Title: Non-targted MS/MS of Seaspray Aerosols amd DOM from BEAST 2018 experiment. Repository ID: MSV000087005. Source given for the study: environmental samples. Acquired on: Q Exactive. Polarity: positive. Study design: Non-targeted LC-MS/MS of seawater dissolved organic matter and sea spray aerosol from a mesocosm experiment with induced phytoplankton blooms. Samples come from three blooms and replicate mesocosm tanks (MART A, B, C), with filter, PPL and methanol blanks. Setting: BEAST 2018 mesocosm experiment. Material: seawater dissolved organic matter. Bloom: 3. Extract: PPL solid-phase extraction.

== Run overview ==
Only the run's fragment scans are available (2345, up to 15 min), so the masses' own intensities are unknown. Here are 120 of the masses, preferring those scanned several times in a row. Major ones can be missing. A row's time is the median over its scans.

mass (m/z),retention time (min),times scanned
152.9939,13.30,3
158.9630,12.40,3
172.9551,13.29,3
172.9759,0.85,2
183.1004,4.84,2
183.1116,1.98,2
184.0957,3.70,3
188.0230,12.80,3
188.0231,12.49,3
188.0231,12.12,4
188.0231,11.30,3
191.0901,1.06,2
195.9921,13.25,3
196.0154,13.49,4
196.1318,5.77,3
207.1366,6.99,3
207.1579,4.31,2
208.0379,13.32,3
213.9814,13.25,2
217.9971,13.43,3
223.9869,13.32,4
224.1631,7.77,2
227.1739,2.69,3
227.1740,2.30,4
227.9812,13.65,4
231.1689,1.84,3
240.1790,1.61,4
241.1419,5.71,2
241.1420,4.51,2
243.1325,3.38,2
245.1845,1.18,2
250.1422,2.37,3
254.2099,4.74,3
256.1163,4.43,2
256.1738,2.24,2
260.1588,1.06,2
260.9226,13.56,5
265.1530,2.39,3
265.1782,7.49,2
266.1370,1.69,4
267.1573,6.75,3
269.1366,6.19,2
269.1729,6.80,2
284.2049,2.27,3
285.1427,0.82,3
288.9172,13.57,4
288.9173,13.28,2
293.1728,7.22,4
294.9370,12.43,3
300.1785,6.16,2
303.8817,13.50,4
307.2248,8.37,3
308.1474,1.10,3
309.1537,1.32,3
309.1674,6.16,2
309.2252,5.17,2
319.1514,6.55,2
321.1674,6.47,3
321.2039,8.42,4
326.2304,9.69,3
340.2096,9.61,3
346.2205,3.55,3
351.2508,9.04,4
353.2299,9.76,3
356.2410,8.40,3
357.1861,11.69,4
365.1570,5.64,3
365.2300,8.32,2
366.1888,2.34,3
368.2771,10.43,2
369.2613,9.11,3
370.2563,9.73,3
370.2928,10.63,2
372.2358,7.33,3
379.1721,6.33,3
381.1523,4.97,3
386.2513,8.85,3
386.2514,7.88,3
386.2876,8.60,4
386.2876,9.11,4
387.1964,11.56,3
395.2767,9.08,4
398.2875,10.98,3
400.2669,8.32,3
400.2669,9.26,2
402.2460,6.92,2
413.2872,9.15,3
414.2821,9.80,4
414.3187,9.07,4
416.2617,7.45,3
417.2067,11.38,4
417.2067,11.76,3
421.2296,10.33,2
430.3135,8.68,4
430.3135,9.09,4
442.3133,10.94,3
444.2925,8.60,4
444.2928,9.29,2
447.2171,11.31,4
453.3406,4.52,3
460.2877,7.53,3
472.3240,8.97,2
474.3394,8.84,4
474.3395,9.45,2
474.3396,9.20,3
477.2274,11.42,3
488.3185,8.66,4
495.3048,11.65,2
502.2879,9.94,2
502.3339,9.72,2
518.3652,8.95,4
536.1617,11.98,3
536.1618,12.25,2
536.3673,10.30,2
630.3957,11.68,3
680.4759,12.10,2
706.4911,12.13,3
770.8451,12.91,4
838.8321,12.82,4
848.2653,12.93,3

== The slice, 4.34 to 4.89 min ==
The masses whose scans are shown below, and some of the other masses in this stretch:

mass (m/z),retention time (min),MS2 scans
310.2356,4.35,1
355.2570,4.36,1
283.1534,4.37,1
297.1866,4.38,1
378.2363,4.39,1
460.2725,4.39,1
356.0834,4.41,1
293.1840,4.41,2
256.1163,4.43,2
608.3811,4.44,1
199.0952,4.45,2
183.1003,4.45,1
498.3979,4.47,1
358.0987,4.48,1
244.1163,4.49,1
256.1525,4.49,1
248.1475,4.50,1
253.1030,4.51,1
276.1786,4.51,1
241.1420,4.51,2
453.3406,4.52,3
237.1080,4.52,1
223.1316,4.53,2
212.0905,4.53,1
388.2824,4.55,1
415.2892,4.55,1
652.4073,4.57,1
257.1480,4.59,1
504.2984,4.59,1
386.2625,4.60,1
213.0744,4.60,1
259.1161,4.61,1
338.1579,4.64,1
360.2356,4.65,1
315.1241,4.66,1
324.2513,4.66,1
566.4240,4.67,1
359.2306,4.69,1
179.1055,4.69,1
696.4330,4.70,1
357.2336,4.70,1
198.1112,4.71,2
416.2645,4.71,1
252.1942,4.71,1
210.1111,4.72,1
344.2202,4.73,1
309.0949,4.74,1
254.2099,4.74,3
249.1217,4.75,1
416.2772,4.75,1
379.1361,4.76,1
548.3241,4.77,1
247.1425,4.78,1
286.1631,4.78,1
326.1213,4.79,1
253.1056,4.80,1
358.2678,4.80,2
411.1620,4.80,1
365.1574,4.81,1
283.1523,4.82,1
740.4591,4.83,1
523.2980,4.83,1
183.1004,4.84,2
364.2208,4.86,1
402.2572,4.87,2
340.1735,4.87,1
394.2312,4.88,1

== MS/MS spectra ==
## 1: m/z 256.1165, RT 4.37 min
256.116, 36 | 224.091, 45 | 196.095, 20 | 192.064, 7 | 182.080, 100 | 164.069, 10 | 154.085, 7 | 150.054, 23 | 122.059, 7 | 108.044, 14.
The ion is C12H18NO5+. Confidence 1.00.
Peak formulas, by exact mass: 108.044 = C6H6NO+ (loss of C6H12O4); 122.059 = C7H8NO+ (loss of C5H10O4); 150.054 = C8H8NO2+ (loss of C4H10O3); 154.085 = C8H12NO2+ (loss of C4H6O3); 164.069 = C9H10NO2+ (loss of C3H8O3); 182.080 = C9H12NO3+ (loss of C3H6O2); 192.064 = C10H10NO3+; 196.095 = C10H14NO3+ (loss of C2H4O2); 224.091 = C11H14NO4+ (loss of CH4O); 256.116 = C12H18NO5+ precursor

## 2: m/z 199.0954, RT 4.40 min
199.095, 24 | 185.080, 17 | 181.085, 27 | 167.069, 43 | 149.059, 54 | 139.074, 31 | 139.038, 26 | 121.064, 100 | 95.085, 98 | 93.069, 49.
C10H15O4+; most likely C10H14O4 as [M+H]+. No structure assigned. Confidence 0.91.
Peak formulas, by exact mass: 93.069 = C7H9+ (loss of C3H6O4); 95.085 = C7H11+ (loss of C3H4O4); 121.064 = C8H9O+ (loss of C2H6O3); 139.038 = C7H7O3+ (loss of C3H8O); 139.074 = C8H11O2+ (loss of C2H4O2); 149.059 = C9H9O2+; 167.069 = C9H11O3+ (loss of CH4O); 181.085 = C10H13O3+ (loss of H2O); 185.080 = C9H13O4+ (loss of CH2); 199.095 = C10H15O4+ precursor

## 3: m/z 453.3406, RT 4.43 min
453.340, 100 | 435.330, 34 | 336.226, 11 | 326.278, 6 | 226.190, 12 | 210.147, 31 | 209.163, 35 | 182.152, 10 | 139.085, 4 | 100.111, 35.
The ion is C24H45N4O4+. Confidence 1.00. Class: Lactams.
Peak formulas, by exact mass: 100.111 = C6H14N+; 139.085 = C7H11N2O+; 182.152 = C11H20NO+; 209.163 = C12H21N2O+; 210.147 = C12H20NO2+; 226.190 = C12H24N3O+; 326.278 = C18H36N3O2+ (loss of C6H9NO2); 336.226 = C18H30N3O3+ (loss of C6H15NO); 435.330 = C24H43N4O3+ (loss of H2O); 453.340 = C24H45N4O4+ precursor

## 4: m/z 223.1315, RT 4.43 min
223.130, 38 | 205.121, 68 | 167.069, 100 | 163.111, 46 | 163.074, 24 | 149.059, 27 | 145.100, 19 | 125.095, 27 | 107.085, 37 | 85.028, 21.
The ion is C13H19O3+. Confidence 1.00.
Peak formulas, by exact mass: 85.028 = C4H5O2+ (loss of C9H14O); 107.085 = C8H11+ (loss of C5H8O3); 125.095 = C8H13O+ (loss of C5H6O2); 145.100 = C11H13+ (loss of C2H6O3); 149.059 = C9H9O2+ (loss of C4H10O); 163.074 = C10H11O2+ (loss of C3H8O); 163.111 = C11H15O+ (loss of C2H4O2); 167.069 = C9H11O3+ (loss of C4H8); 205.121 = C13H17O2+ (loss of H2O); 223.130 = C13H19O3+ precursor

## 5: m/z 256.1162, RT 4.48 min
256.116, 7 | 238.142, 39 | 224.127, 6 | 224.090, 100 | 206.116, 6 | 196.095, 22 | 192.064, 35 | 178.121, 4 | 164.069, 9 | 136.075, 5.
C12H18NO5+; most likely C12H17NO5 as [M+H]+. No structure assigned. Confidence 0.93.
Ranked candidates for C12H17NO5 [M+H]+: COC(=O)CCC1(C)C=C(CC(=O)OC)NC1=O (0.08); COC(=O)C=C1CNC(=O)C1(C)CCC(=O)OC (0.06); COC(=O)CCC1C(=O)NC2(C)OC(=O)CC12C (0.04); not listed (0.82)
Peak formulas, by exact mass: 136.075 = C8H10NO+ (loss of C4H8O4); 164.069 = C9H10NO2+ (loss of C3H8O3); 178.121 = C11H16NO+ (loss of CH2O4); 192.064 = C10H10NO3+; 196.095 = C10H14NO3+ (loss of C2H4O2); 224.090 = C11H14NO4+ (loss of CH4O); 256.116 = C12H18NO5+ precursor

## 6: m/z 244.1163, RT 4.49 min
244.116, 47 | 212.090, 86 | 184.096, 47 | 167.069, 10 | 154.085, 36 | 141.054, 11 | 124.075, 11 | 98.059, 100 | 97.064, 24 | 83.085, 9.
The ion is C11H18NO5+. This scan alone may not settle the call. Confidence 0.96.
Ranked candidates for C11H17NO5 [M+H]+: 2-(hex-2-enoylamino)pentanedioic acid, CCCC=CC(=O)NC(CCC(=O)O)C(=O)O (in silico) (0.10); CC(C)C(NC(=O)CC=CCC(=O)O)C(=O)O (in silico) (0.03); not listed (0.87)
Peak formulas, by exact mass: 83.085 = C6H11+ (loss of C5H7NO5); 97.064 = C6H9O+ (loss of C5H9NO4); 98.059 = C5H8NO+ (loss of C6H10O4); 124.075 = C7H10NO+ (loss of C4H8O4); 141.054 = C7H9O3+ (loss of C4H9NO2); 154.085 = C8H12NO2+ (loss of C3H6O3); 167.069 = C9H11O3+ (loss of C2H7NO2); 184.096 = C9H14NO3+ (loss of C2H4O2); 212.090 = C10H14NO4+ (loss of CH4O); 244.116 = C11H18NO5+ precursor

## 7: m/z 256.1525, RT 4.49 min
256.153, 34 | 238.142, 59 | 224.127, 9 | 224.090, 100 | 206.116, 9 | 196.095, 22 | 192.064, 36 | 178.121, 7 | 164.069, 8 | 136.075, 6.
Tentative composition C13H22NO4+. Another ion of the same compound would help confirm this. Some main peaks are unassigned, so the spectrum may be mixed.

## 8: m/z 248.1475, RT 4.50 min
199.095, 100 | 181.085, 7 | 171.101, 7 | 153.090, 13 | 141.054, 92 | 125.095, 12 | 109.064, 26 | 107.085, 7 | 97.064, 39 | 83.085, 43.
C11H22NO5+; most likely C11H18O5 as [M+NH4]+. No structure assigned. Confidence 0.99.
Peak formulas, by exact mass: 83.085 = C6H11+ (loss of C5H11NO5); 97.064 = C6H9O+ (loss of C5H13NO4); 107.085 = C8H11+; 109.064 = C7H9O+; 125.095 = C8H13O+ (loss of C3H9NO4); 153.090 = C9H13O2+; 171.101 = C9H15O3+ (loss of C2H7NO2); 181.085 = C10H13O3+; 199.095 = C10H15O4+

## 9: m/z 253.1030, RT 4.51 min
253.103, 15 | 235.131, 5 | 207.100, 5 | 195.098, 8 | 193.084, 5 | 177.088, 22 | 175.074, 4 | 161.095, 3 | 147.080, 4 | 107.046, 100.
Appears at about the same time as scan 8, and the two masses fit one molecule, C11H18O5, as [M+NH4]+ there and [M+Na]+ here. The ion is then C11H18NaO5+.
Peak formulas, by exact mass: 107.046 = C5H8NaO+ (loss of C6H10O4); 147.080 = C10H11O+; 177.088 = C9H14NaO2+ (loss of C2H4O3); 193.084 = C11H13O3+; 195.098 = C9H16NaO3+ (loss of C2H2O2); 253.103 = C11H18NaO5+ precursor

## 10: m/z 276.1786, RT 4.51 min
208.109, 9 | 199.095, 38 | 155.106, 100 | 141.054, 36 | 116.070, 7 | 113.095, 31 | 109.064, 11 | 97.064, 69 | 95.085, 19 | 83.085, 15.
C13H26NO5+; most likely C13H22O5 as [M+NH4]+. No structure assigned. Confidence 0.93.
Peak formulas, by exact mass: 83.085 = C6H11+ (loss of C7H15NO5); 95.085 = C7H11+ (loss of C6H15NO5); 97.064 = C6H9O+ (loss of C7H17NO4); 109.064 = C7H9O+; 113.095 = C7H13O+ (loss of C6H13NO4); 141.054 = C7H9O3+; 155.106 = C9H15O2+ (loss of C4H11NO3); 199.095 = C10H15O4+

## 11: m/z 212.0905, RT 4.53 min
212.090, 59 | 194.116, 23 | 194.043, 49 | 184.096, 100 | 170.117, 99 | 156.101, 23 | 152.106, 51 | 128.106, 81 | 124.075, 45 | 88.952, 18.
Tentative composition C10H14NO4+. Confidence 0.81.
Peak formulas, by exact mass: 124.075 = C7H10NO+ (loss of C3H4O3); 128.106 = C7H14NO+ (loss of C3O3); 156.101 = C8H14NO2+ (loss of C2O2); 184.096 = C9H14NO3+ (loss of CO); 212.090 = C10H14NO4+ precursor

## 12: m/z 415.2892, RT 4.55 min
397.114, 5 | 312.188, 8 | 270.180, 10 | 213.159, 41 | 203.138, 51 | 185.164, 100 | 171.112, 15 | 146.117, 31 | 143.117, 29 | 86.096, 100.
C20H39N4O5+; most likely C20H38N4O5 as [M+H]+. No structure assigned. Confidence 0.98. Class: Polypeptides.
Peak formulas, by exact mass: 86.096 = C5H12N+; 143.117 = C7H15N2O+; 146.117 = C7H16NO2+; 171.112 = C8H15N2O2+; 185.164 = C10H21N2O+; 203.138 = C9H19N2O3+; 213.159 = C11H21N2O2+; 270.180 = C13H24N3O3+ (loss of C7H15NO2)

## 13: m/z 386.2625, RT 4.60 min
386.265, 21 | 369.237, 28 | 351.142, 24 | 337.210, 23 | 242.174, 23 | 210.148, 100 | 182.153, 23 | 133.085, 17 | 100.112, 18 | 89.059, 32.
C19H36N3O5+; most likely C19H35N3O5 as [M+H]+. No structure assigned. Confidence 0.74.
Peak formulas, by exact mass: 100.112 = C6H14N+; 182.153 = C11H20NO+; 210.148 = C12H20NO2+ (loss of C7H16N2O3); 242.174 = C13H24NO3+ (loss of C6H12N2O2); 337.210 = C18H29N2O4+; 369.237 = C19H33N2O5+ (loss of NH3); 386.265 = C19H36N3O5+ precursor

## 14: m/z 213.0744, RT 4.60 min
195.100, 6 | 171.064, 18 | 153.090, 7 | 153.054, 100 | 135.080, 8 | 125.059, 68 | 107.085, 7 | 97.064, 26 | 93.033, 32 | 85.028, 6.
C10H13O5+; most likely C10H12O5 as [M+H]+. No structure assigned. Confidence 0.72.
Peak formulas, by exact mass: 85.028 = C4H5O2+ (loss of C6H8O3); 93.033 = C6H5O+ (loss of C4H8O4); 97.064 = C6H9O+ (loss of C4H4O4); 107.085 = C8H11+ (loss of C2H2O5); 125.059 = C7H9O2+ (loss of C3H4O3); 135.080 = C9H11O+ (loss of CH2O4); 153.054 = C8H9O3+ (loss of C2H4O2); 171.064 = C8H11O4+ (loss of C2H2O)

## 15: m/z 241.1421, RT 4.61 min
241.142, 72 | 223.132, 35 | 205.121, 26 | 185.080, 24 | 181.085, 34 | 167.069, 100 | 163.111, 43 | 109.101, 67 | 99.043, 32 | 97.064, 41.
C13H21O4+; most likely C13H20O4 as [M+H]+. No structure assigned. Confidence 0.97.
Peak formulas, by exact mass: 97.064 = C6H9O+ (loss of C7H12O3); 99.043 = C5H7O2+ (loss of C8H14O2); 109.101 = C8H13+ (loss of C5H8O4); 163.111 = C11H15O+ (loss of C2H6O3); 167.069 = C9H11O3+ (loss of C4H10O); 181.085 = C10H13O3+ (loss of C3H8O); 185.080 = C9H13O4+ (loss of C4H8); 205.121 = C13H17O2+ (loss of 2 H2O); 223.132 = C13H19O3+ (loss of H2O); 241.142 = C13H21O4+ precursor

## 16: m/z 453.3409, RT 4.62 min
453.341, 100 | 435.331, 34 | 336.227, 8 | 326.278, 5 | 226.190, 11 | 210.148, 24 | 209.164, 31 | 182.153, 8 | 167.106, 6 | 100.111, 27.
The ion is C24H45N4O4+. Confidence 1.00. Class: Lactams.
Peak formulas, by exact mass: 100.111 = C6H14N+; 167.106 = C10H15O2+; 182.153 = C11H20NO+; 209.164 = C12H21N2O+; 210.148 = C12H20NO2+; 226.190 = C12H24N3O+; 326.278 = C18H36N3O2+ (loss of C6H9NO2); 336.227 = C18H30N3O3+ (loss of C6H15NO); 435.331 = C24H43N4O3+ (loss of H2O); 453.341 = C24H45N4O4+ precursor

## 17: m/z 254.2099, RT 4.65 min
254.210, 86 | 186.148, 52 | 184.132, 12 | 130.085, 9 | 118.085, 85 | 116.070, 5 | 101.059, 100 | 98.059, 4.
The ion is C15H28NO2+. Confidence 1.00.
Peak formulas, by exact mass: 101.059 = C5H9O2+ (loss of C10H19N); 116.070 = C5H10NO2+ (loss of C10H18); 118.085 = C5H12NO2+ (loss of C10H16); 130.085 = C6H12NO2+ (loss of C9H16); 184.132 = C10H18NO2+ (loss of C5H10); 186.148 = C10H20NO2+ (loss of C5H8); 254.210 = C15H28NO2+ precursor

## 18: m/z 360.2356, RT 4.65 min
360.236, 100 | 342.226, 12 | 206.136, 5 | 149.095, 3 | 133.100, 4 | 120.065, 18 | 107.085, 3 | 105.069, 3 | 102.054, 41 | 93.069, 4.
Formula C18H33NO6 ([M+H]+), rings plus double bonds: 3. No structure assigned.
Peak formulas, by exact mass: 93.069 = C7H9+; 102.054 = C4H8NO2+; 105.069 = C8H9+; 107.085 = C8H11+; 120.065 = C4H10NO3+; 133.100 = C10H13+; 149.095 = C10H13O+; 342.226 = C18H32NO5+ (loss of H2O); 360.236 = C18H34NO6+ precursor

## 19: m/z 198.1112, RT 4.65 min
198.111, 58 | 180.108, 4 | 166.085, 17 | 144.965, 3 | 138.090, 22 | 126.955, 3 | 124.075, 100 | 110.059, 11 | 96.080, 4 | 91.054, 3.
C10H16NO3+; most likely C10H15NO3 as [M+H]+. No structure assigned. Confidence 0.72.
Peak formulas, by exact mass: 110.059 = C6H8NO+ (loss of C4H8O2); 124.075 = C7H10NO+ (loss of C3H6O2); 138.090 = C8H12NO+ (loss of C2H4O2); 166.085 = C9H12NO2+ (loss of CH4O); 198.111 = C10H16NO3+ precursor

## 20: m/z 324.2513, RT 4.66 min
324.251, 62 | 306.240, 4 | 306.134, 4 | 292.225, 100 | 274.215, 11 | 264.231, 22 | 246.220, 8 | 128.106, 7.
C19H34NO3+; most likely C19H33NO3 as [M+H]+. No structure assigned. Confidence 0.72.
Peak formulas, by exact mass: 128.106 = C7H14NO+ (loss of C12H20O2); 246.220 = C17H28N+ (loss of C2H6O3); 264.231 = C17H30NO+ (loss of C2H4O2); 274.215 = C18H28NO+; 292.225 = C18H30NO2+ (loss of CH4O); 324.251 = C19H34NO3+ precursor

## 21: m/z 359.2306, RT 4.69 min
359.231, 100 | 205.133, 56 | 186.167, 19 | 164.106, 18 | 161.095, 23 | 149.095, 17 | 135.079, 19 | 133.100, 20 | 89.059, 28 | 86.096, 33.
C21H31N2O3+; most likely C21H30N2O3 as [M+H]+. No structure assigned. This scan alone may not settle the call. Confidence 0.77.
Peak formulas, by exact mass: 86.096 = C5H12N+; 133.100 = C10H13+; 135.079 = C9H11O+; 149.095 = C10H13O+; 161.095 = C11H13O+ (loss of C10H18N2O2); 164.106 = C10H14NO+ (loss of C11H17NO2); 205.133 = C12H17N2O+ (loss of C9H14O2); 359.231 = C21H31N2O3+ precursor

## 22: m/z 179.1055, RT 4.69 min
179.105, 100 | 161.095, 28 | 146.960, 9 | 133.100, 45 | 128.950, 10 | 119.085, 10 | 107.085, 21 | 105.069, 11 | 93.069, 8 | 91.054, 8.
C11H15O2+; most likely C11H14O2 as [M+H]+. No structure assigned. Confidence 0.76.
Ranked candidates: Loliolide, CC1(C)CC(O)CC2(C)OC(=O)C=C12 as [M+H-H2O]+ (0.19); 4a,7-dimethyl-6,8a-dihydro-5H-chromen-2-one, CC1=CC2OC(=O)C=CC2(C)CC1 as [M+H]+ (0.04); not listed (0.77)
Peak formulas, by exact mass: 91.054 = C7H7+ (loss of C4H8O2); 93.069 = C7H9+ (loss of C4H6O2); 105.069 = C8H9+ (loss of C3H6O2); 107.085 = C8H11+ (loss of C3H4O2); 119.085 = C9H11+ (loss of C2H4O2); 133.100 = C10H13+ (loss of CH2O2); 161.095 = C11H13O+ (loss of H2O); 179.105 = C11H15O2+ precursor

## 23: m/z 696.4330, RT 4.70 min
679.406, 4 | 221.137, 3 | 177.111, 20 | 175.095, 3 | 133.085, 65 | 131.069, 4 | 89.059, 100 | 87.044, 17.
Likely HO-PEG15-OH, OCCOCCOCCOCCOCCOCCOCCOCCOCCOCCOCCOCCOCCOCCOCCO (C30H62O16, [M+NH4]+). Confidence 0.89. Class: Organooxygen compounds.
Ranked candidates for C30H62O16 [M+NH4]+: HO-PEG15-OH, OCCOCCOCCOCCOCCOCCOCCOCCOCCOCCOCCOCCOCCOCCOCCO (0.89); not listed (0.11)
Peak formulas, by exact mass: 87.044 = C4H7O2+; 89.059 = C4H9O2+ (*CCOCCO); 133.085 = C6H13O3+ (*CCOCCOCCO); 177.111 = C8H17O4+ (*CCOCCOCCOCCO)

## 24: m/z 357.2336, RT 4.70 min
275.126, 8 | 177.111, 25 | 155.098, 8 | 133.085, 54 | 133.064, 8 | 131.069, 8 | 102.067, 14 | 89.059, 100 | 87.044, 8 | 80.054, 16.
Low-mass fragments fit 133.085 C6H13O3+, 131.069 C6H11O3+, 89.059 C4H9O2+, 87.044 C4H7O2+.

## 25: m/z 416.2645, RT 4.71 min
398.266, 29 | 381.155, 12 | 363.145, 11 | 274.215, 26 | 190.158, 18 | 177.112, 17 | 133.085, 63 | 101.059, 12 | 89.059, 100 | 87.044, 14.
Low-mass fragments fit 133.085 C6H13O3+, 101.059 C5H9O2+, 89.059 C4H9O2+, 87.044 C4H7O2+.

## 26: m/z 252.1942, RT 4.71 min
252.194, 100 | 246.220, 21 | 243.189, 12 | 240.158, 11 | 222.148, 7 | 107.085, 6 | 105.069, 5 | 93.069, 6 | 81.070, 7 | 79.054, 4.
Tentative composition C15H26NO2+. Confidence 0.72.
Peak formulas, by exact mass: 79.054 = C6H7+ (loss of C9H19NO2); 81.070 = C6H9+ (loss of C9H17NO2); 93.069 = C7H9+ (loss of C8H17NO2); 105.069 = C8H9+ (loss of C7H17NO2); 107.085 = C8H11+ (loss of C7H15NO2); 222.148 = C13H20NO2+ (loss of C2H6); 252.194 = C15H26NO2+ precursor

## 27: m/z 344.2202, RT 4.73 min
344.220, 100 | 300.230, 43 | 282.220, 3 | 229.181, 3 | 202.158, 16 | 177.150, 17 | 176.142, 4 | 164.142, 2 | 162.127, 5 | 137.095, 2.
C21H30NO3+; most likely C21H29NO3 as [M+H]+. No structure assigned. Confidence 0.71. Class: Pyridines and derivatives.
Peak formulas, by exact mass: 137.095 = C9H13O+; 162.127 = C11H16N+ (loss of C10H14O3); 164.142 = C11H18N+ (loss of C10H12O3); 176.142 = C12H18N+ (loss of C9H12O3); 177.150 = C12H19N+•; 202.158 = C14H20N+ (loss of C7H10O3); 282.220 = C20H28N+ (loss of CH2O3); 300.230 = C20H30NO+ (loss of CO2); 344.220 = C21H30NO3+ precursor

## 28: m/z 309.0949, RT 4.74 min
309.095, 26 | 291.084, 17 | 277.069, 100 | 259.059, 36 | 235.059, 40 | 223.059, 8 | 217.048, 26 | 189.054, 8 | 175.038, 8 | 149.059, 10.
The ion is C15H17O7+. Confidence 1.00.
Peak formulas, by exact mass: 149.059 = C9H9O2+ (loss of C6H8O5); 175.038 = C10H7O3+ (loss of C5H10O4); 189.054 = C11H9O3+ (loss of C4H8O4); 217.048 = C12H9O4+ (loss of C3H8O3); 223.059 = C11H11O5+ (loss of C4H6O2); 235.059 = C12H11O5+ (loss of C3H6O2); 259.059 = C14H11O5+; 277.069 = C14H13O6+ (loss of CH4O); 291.084 = C15H15O6+ (loss of H2O); 309.095 = C15H17O7+ precursor

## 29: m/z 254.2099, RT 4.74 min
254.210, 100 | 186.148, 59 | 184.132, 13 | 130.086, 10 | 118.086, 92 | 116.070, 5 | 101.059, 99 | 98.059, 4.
The ion is C15H28NO2+. Confidence 1.00.
Peak formulas, by exact mass: 101.059 = C5H9O2+ (loss of C10H19N); 116.070 = C5H10NO2+ (loss of C10H18); 118.086 = C5H12NO2+ (loss of C10H16); 130.086 = C6H12NO2+ (loss of C9H16); 184.132 = C10H18NO2+ (loss of C5H10); 186.148 = C10H20NO2+ (loss of C5H8); 254.210 = C15H28NO2+ precursor

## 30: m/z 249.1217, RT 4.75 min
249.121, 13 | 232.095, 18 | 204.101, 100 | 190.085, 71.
C13H17N2O3+; most likely C13H16N2O3 as [M+H]+. No structure assigned. Confidence 0.93.
Ranked candidates for C13H16N2O3 [M+H]+: 2-(5-methoxy-1,3-dimethyl-2-oxoindol-3-yl)acetamide, COc1ccc2c(c1)C(C)(CC(N)=O)C(=O)N2C (0.30); not listed (0.70)
Peak formulas, by exact mass: 190.085 = C11H12NO2+ (loss of C2H5NO); 204.101 = C12H14NO2+ (loss of CH3NO); 232.095 = C13H14NO3+ (loss of NH3); 249.121 = C13H17N2O3+ precursor

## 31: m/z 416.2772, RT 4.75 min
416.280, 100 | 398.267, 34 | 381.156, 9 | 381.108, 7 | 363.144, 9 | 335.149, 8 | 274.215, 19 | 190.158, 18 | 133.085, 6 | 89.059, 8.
Precursor loses H2O to 398.267. Low-mass fragments fit 133.085 C6H13O3+, 89.059 C4H9O2+.

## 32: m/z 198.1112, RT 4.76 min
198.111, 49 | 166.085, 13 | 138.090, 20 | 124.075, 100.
C10H16NO3+; most likely C10H15NO3 as [M+H]+. No structure assigned. Confidence 0.73.
Peak formulas, by exact mass: 124.075 = C7H10NO+ (loss of C3H6O2); 138.090 = C8H12NO+ (loss of C2H4O2); 166.085 = C9H12NO2+ (loss of CH4O); 198.111 = C10H16NO3+ precursor

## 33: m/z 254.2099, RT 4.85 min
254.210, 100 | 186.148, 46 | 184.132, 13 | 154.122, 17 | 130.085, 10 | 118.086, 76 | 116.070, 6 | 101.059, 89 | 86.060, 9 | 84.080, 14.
The ion is C15H28NO2+. Confidence 1.00.
Peak formulas, by exact mass: 84.080 = C5H10N+ (loss of C10H18O2); 86.060 = C4H8NO+ (loss of C11H20O); 101.059 = C5H9O2+ (loss of C10H19N); 116.070 = C5H10NO2+ (loss of C10H18); 118.086 = C5H12NO2+ (loss of C10H16); 130.085 = C6H12NO2+ (loss of C9H16); 154.122 = C9H16NO+ (loss of C6H12O); 184.132 = C10H18NO2+ (loss of C5H10); 186.148 = C10H20NO2+ (loss of C5H8); 254.210 = C15H28NO2+ precursor

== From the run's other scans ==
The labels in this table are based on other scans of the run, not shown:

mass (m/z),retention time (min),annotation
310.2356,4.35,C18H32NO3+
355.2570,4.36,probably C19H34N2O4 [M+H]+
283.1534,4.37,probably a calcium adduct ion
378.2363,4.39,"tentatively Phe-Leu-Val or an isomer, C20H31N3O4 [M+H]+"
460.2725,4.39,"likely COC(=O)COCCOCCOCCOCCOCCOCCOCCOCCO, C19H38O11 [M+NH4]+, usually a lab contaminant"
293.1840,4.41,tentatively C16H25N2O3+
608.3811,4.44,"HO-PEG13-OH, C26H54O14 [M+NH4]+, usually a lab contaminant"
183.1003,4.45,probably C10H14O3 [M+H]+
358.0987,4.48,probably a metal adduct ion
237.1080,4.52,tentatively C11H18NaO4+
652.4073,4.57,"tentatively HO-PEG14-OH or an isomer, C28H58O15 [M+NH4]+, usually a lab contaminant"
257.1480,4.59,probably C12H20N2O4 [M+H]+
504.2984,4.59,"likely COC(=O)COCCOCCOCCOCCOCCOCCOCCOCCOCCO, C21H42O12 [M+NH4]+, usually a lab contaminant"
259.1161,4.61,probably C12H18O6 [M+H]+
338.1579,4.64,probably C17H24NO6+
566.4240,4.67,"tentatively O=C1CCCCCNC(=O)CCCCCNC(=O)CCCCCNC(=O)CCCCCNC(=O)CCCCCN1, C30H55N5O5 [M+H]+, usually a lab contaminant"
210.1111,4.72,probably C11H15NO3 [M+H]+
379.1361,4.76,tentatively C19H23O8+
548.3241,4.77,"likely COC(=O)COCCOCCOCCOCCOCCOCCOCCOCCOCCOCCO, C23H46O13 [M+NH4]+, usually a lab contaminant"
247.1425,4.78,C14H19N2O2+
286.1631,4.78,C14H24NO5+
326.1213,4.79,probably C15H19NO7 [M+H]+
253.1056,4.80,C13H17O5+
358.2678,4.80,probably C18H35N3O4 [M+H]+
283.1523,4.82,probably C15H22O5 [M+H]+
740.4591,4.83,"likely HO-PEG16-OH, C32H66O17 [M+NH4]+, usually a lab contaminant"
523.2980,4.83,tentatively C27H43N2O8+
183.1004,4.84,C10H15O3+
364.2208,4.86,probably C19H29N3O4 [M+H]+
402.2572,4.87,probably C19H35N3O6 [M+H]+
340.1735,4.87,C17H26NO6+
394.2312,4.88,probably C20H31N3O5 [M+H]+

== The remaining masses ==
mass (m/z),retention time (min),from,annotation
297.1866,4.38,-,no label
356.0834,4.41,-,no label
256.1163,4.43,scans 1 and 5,probably C12H17NO5 [M+H]+
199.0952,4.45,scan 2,probably C10H14O4 [M+H]+
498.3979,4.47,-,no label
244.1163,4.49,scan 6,probably C11H18NO5+
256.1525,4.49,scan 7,tentatively C13H22NO4+ (the spectrum may be mixed)
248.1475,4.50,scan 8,probably C11H18O5 [M+NH4]+
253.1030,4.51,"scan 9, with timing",probably [M+Na]+ of the molecule that gives 248.1475 (C11H18O5)
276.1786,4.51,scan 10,probably C13H22O5 [M+NH4]+
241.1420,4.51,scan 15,probably C13H20O4 [M+H]+
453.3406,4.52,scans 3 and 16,C24H45N4O4+
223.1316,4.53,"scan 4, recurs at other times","C13H19O3+ (perhaps background, or a peak's tail)"
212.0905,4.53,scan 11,tentatively C10H14NO4+
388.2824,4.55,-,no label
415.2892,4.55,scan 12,probably C20H38N4O5 [M+H]+
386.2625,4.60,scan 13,probably C19H35N3O5 [M+H]+
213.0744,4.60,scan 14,probably C10H12O5 [M+H]+
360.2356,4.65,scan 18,probably C18H33NO6 [M+H]+
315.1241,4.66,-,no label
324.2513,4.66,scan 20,probably C19H33NO3 [M+H]+
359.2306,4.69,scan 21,probably C21H30N2O3 [M+H]+
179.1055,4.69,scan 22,probably C11H14O2 [M+H]+
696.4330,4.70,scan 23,"likely HO-PEG15-OH, C30H62O16 [M+NH4]+, usually a lab contaminant"
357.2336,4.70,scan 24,no label
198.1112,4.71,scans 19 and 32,probably C10H15NO3 [M+H]+
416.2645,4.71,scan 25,no label
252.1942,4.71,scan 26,tentatively C15H26NO2+
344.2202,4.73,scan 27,probably C21H29NO3 [M+H]+
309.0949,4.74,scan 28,C15H17O7+
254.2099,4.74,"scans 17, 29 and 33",C15H28NO2+
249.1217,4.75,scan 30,probably C13H16N2O3 [M+H]+
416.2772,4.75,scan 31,no label
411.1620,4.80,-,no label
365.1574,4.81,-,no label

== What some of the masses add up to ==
- At 4.50 min, 2 masses probably come from one molecule, C11H18O5: 248.1475 [M+NH4]+ and 253.1030 [M+Na]+.